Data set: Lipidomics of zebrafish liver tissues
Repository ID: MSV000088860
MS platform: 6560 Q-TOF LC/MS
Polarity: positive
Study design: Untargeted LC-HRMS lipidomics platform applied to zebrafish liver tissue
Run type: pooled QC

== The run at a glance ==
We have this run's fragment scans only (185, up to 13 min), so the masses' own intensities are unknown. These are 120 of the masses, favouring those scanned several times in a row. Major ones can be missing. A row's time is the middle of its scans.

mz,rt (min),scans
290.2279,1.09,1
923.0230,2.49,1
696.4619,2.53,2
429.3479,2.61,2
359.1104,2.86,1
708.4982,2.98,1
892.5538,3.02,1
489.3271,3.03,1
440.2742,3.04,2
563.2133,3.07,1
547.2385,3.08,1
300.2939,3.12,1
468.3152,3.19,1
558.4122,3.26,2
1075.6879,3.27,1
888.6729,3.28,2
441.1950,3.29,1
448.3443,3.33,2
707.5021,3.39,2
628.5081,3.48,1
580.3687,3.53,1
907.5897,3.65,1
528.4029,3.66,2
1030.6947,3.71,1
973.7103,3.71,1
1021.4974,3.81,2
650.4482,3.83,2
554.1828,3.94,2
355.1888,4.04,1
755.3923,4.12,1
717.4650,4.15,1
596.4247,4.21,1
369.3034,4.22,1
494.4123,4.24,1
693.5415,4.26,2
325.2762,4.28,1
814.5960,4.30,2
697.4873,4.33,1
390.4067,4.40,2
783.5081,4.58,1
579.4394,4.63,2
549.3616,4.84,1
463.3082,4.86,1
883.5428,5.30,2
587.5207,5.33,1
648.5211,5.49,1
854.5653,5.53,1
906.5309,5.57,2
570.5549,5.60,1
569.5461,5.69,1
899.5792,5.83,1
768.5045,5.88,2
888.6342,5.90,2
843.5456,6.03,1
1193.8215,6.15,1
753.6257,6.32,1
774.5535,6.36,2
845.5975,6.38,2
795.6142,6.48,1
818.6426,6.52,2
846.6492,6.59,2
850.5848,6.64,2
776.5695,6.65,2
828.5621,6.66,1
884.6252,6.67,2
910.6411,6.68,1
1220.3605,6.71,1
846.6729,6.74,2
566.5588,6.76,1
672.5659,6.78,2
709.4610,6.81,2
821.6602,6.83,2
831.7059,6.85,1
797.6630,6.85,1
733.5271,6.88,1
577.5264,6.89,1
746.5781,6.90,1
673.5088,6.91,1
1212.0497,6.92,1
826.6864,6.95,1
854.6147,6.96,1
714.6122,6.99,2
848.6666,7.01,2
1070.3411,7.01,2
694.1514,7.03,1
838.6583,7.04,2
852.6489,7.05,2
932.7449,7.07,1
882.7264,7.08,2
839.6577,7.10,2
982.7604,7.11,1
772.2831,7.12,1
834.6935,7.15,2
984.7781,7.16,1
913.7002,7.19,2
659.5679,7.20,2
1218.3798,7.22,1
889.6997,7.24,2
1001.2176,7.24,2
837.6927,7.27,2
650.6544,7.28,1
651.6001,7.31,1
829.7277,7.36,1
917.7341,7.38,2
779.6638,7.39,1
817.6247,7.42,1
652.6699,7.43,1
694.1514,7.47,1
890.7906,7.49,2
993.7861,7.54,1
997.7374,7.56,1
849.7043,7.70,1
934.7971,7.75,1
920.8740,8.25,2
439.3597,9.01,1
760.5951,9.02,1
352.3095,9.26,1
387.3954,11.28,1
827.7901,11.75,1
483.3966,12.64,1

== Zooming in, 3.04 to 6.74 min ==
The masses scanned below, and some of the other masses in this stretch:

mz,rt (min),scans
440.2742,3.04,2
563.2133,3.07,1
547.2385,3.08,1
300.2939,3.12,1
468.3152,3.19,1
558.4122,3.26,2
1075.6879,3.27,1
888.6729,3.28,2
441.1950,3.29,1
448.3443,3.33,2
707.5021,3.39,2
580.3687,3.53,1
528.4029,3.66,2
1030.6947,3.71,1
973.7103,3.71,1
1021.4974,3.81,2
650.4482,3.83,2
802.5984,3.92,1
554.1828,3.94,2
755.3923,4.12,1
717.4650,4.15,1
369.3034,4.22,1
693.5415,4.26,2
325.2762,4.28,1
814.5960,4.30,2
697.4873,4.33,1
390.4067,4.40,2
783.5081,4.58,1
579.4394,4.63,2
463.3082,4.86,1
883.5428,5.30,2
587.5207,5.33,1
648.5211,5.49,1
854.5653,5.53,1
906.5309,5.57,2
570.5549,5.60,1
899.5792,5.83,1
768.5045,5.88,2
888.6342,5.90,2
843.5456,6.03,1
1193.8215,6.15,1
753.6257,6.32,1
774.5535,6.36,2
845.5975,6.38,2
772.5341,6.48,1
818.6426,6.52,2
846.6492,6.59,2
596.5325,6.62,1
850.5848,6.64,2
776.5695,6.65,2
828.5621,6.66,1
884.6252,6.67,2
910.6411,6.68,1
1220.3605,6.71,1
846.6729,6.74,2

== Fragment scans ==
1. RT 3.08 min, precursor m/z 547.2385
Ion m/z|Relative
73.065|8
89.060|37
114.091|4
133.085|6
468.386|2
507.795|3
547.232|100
By mass alone: 89.060 C4H9O2+. Often a marker: 89.060 (polyethylene glycol unit); isomers are possible. Ranked ion formulas (unconfirmed): C20H39N2O15+ 0.11.

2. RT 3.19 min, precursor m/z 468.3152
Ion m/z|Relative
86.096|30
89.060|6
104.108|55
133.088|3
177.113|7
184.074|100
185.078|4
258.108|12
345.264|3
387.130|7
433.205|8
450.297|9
The ion is C22H47NO7P+. (p = 1.00).
Fragment ions:
- 450.297 = C22H45NO6P+
- 184.074 = C5H15NO4P+
- 177.113 = C8H17O4+
- 104.108 = C5H14NO+
- 89.060 = C4H9O2+
- 86.096 = C5H12N+

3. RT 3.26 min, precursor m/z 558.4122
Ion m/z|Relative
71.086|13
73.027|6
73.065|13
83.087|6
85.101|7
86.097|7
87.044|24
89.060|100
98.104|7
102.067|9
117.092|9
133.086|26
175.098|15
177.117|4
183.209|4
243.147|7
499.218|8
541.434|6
By mass alone: 89.060 C4H9O2+, 87.044 C4H7O2+, 86.097 C5H12N+, 85.101 C6H13+, 71.086 C5H11+. Often a marker: 89.060 (polyethylene glycol unit); isomers are possible.

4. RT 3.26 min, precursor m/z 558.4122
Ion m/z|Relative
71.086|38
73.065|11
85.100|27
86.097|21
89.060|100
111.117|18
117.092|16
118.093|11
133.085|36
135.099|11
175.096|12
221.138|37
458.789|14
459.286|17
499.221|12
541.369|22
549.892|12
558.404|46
By mass alone: 117.092 C6H13O2+, 111.117 C8H15+, 89.060 C4H9O2+, 86.097 C5H12N+, 85.100 C6H13+, 71.086 C5H11+. Often a marker: 89.060 (polyethylene glycol unit), 86.097 (leucine or isoleucine immonium); isomers are possible.

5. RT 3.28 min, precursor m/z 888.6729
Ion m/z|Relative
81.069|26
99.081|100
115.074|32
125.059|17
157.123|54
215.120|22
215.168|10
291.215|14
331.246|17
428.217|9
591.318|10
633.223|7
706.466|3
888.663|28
By mass alone: 157.123 C9H17O2+, 99.081 C6H11O+, 81.069 C6H9+.

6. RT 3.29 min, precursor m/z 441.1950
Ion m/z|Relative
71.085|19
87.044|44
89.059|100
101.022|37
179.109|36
By mass alone: 89.059 C4H9O2+, 87.044 C4H7O2+, 71.085 C5H11+. Often a marker: 89.059 (polyethylene glycol unit); isomers are possible. Ranked ion formulas (unconfirmed): C22H33O7S+ 0.17.

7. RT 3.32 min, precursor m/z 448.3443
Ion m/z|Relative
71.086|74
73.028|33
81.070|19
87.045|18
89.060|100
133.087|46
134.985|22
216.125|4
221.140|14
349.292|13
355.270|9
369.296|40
By mass alone: 89.060 C4H9O2+, 87.045 C4H7O2+, 81.070 C6H9+, 73.028 C3H5O2+, 71.086 C5H11+. Often a marker: 89.060 (polyethylene glycol unit); isomers are possible.

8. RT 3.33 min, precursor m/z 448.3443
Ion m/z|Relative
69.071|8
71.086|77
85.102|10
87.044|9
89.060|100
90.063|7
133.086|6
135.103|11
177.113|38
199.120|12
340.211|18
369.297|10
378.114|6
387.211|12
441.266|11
Ranked ion formulas (unconfirmed): C27H46NO4+ 0.61. Top candidate: [M+H]+ of C27H45NO4. Under C27H46NO4+: assigned ions: 369.297 C22H41O4+, 87.044 C4H7O2+, 85.102 C6H13+, 71.086 C5H11+.

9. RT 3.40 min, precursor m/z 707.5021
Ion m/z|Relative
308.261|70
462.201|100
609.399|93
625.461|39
Best ion formula, uncertain: C35H72NaO12+. This ion alone may not settle the call.

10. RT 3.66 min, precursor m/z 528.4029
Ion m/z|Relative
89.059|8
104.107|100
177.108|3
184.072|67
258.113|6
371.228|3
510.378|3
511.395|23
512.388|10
By mass alone: 104.107 C5H14NO+, 89.059 C4H9O2+. Often a marker: 104.107 (choline); isomers are possible.

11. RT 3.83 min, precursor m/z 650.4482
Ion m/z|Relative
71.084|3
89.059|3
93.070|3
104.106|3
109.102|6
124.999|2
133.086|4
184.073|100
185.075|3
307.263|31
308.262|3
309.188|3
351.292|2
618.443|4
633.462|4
Best ion formula, uncertain: C33H65NO9P+. (p = 0.85). Likely class: Glycerophospholipids.
Fragment ions:
- 307.263 = C20H35O2+
- 184.073 = C5H15NO4P+
- 109.102 = C8H13+

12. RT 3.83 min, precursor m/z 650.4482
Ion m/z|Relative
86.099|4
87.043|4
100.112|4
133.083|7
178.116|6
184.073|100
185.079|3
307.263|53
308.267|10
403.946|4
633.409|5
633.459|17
Best ion formula, uncertain: C33H65NO9P+. (p = 0.85).
Fragment ions:
- 633.409 = C33H62O9P+
- 307.263 = C20H35O2+
- 184.073 = C5H15NO4P+
- 87.043 = C4H7O2+

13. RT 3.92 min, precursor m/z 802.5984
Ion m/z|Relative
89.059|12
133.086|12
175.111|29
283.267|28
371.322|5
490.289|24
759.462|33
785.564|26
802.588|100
Neutral losses: NH3 to 785.564. By mass alone: 89.059 C4H9O2+. Often a marker: 89.059 (polyethylene glycol unit); isomers are possible.

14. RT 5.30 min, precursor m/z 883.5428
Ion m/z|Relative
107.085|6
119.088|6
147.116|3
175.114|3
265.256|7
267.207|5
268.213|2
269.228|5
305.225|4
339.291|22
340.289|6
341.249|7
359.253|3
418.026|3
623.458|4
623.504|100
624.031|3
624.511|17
C47H80O13P+; most likely C47H79O13P as [M+H]+. No structure assigned. (p = 0.91).
Fragment ions:
- 623.458 = C40H64O3P+
- 341.249 = C23H33O2+
- 339.291 = C21H39O3+
- 269.228 = C20H29+
- 267.207 = C13H32O3P+
- 107.085 = C8H11+

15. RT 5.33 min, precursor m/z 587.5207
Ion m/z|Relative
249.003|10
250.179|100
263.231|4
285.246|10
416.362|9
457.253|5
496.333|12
Ranked ion formulas (unconfirmed): C37H67N2O3+ 0.11.

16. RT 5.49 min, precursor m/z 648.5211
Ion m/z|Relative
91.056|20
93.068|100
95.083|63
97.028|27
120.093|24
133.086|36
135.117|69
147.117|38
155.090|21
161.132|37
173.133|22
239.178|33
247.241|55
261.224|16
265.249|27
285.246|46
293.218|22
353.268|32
By mass alone: 173.133 C13H17+, 161.132 C12H17+, 147.117 C11H15+, 135.117 C10H15+.

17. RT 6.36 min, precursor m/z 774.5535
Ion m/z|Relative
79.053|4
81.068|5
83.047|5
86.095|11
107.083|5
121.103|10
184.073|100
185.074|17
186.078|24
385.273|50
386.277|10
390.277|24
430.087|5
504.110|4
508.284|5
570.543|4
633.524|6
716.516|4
Level 4: C45H77NO7P+.
Fragment ions:
- 633.524 = C43H69O3+
- 508.284 = C27H43NO6P+
- 184.073 = C5H15NO4P+

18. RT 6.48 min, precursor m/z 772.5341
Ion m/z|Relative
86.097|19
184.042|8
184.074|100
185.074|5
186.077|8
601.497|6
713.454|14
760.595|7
Neutral losses: C3H9N to 713.454. By mass alone: 86.097 C5H12N+.

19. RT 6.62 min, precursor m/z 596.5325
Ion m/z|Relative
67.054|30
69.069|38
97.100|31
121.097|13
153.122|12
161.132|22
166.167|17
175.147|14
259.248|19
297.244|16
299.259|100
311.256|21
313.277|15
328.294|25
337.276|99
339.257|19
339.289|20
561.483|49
The fragments point to diacylglycerol: DG 15:0_18:2, C36H66O5, [M+NH4]+.
Fragment ions:
- 561.483 = C36H65O4+
- 339.289 = C21H39O3+
- 313.277 = C22H35N+•
- 311.256 = C19H35O3+
- 299.259 = C18H35O3+
- 297.244 = C18H33O3+
- 161.132 = C12H17+
- 69.069 = C5H9+
- 67.054 = C5H7+

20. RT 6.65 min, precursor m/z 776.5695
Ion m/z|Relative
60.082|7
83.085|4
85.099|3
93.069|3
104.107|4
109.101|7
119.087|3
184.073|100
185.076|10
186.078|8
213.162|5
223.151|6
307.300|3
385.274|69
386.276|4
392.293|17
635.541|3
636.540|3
The ion is C45H79NO7P+. (p = 0.99). Likely class: Glycerophospholipids.
Fragment ions:
- 385.274 = C25H37O3+
- 184.073 = C5H15NO4P+
- 109.101 = C8H13+
- 60.082 = C3H10N+

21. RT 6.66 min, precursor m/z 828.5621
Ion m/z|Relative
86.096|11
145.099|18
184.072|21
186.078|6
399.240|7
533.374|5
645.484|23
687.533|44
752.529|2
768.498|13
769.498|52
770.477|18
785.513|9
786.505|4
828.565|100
Neutral losses: C2H8NO4P to 687.533. By mass alone: 86.096 C5H12N+.

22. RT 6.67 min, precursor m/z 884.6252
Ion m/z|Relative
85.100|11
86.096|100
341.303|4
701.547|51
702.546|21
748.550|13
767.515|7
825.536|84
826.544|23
Best ion formula, uncertain: C50H88NNaO8P+. (p = 0.63). Likely class: Glycerophospholipids.
Fragment ions:
- 826.544 = C47H80NaO8P+•
- 825.536 = C47H79NaO8P+
- 86.096 = C5H12N+
- 85.100 = C6H13+

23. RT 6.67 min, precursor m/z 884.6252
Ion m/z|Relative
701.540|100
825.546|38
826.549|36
C50H88NNaO8P+; most likely C50H88NO8P as [M+Na]+. No structure assigned. (p = 0.90).
Fragment ions:
- 826.549 = C47H80NaO8P+•

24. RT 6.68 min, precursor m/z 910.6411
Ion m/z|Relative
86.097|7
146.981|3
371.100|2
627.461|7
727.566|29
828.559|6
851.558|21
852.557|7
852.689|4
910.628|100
Neutral losses: C3H9N to 851.558. By mass alone: 86.097 C5H12N+. Often a marker: 86.097 (leucine or isoleucine immonium); isomers are possible.

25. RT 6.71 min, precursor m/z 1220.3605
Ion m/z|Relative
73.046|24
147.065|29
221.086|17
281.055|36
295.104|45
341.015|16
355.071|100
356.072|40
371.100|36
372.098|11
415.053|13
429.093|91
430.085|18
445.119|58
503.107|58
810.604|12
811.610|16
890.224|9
Likely siloxane background ion. (p = 0.95)

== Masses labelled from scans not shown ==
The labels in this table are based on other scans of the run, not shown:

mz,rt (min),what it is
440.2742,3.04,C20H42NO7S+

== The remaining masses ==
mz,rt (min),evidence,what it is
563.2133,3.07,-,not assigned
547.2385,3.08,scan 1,not assigned
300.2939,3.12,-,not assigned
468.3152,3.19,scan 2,C22H47NO7P+
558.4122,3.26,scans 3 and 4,not assigned
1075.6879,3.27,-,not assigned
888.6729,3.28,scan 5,not assigned
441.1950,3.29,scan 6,not assigned
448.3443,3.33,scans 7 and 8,not assigned
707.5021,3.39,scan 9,tentatively C35H72NaO12+
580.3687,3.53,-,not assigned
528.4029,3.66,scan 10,not assigned
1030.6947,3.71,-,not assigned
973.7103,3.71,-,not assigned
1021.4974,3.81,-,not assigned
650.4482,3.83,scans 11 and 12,tentatively C33H65NO9P+
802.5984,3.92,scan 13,not assigned
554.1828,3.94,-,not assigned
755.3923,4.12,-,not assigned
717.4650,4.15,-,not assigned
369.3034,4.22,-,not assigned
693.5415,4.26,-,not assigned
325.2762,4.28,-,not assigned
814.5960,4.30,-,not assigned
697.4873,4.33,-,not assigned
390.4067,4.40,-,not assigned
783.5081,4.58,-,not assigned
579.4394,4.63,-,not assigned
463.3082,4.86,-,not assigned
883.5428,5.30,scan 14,probably C47H79O13P [M+H]+
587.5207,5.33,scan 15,not assigned
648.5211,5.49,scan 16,not assigned
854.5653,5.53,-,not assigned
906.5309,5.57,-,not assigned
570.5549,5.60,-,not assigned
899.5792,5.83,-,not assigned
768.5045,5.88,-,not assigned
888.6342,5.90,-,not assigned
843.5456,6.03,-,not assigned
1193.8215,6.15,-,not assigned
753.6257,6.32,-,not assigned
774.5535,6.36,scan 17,C45H77NO7P+
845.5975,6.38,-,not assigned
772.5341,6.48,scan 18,not assigned
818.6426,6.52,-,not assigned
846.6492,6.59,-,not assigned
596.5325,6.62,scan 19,"DG 15:0_18:2, C36H66O5 [M+NH4]+"
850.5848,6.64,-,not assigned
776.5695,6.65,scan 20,C45H79NO7P+
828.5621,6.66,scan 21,not assigned
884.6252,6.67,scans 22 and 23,probably C50H88NO8P [M+Na]+
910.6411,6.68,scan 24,not assigned
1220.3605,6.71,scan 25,probably a siloxane background ion
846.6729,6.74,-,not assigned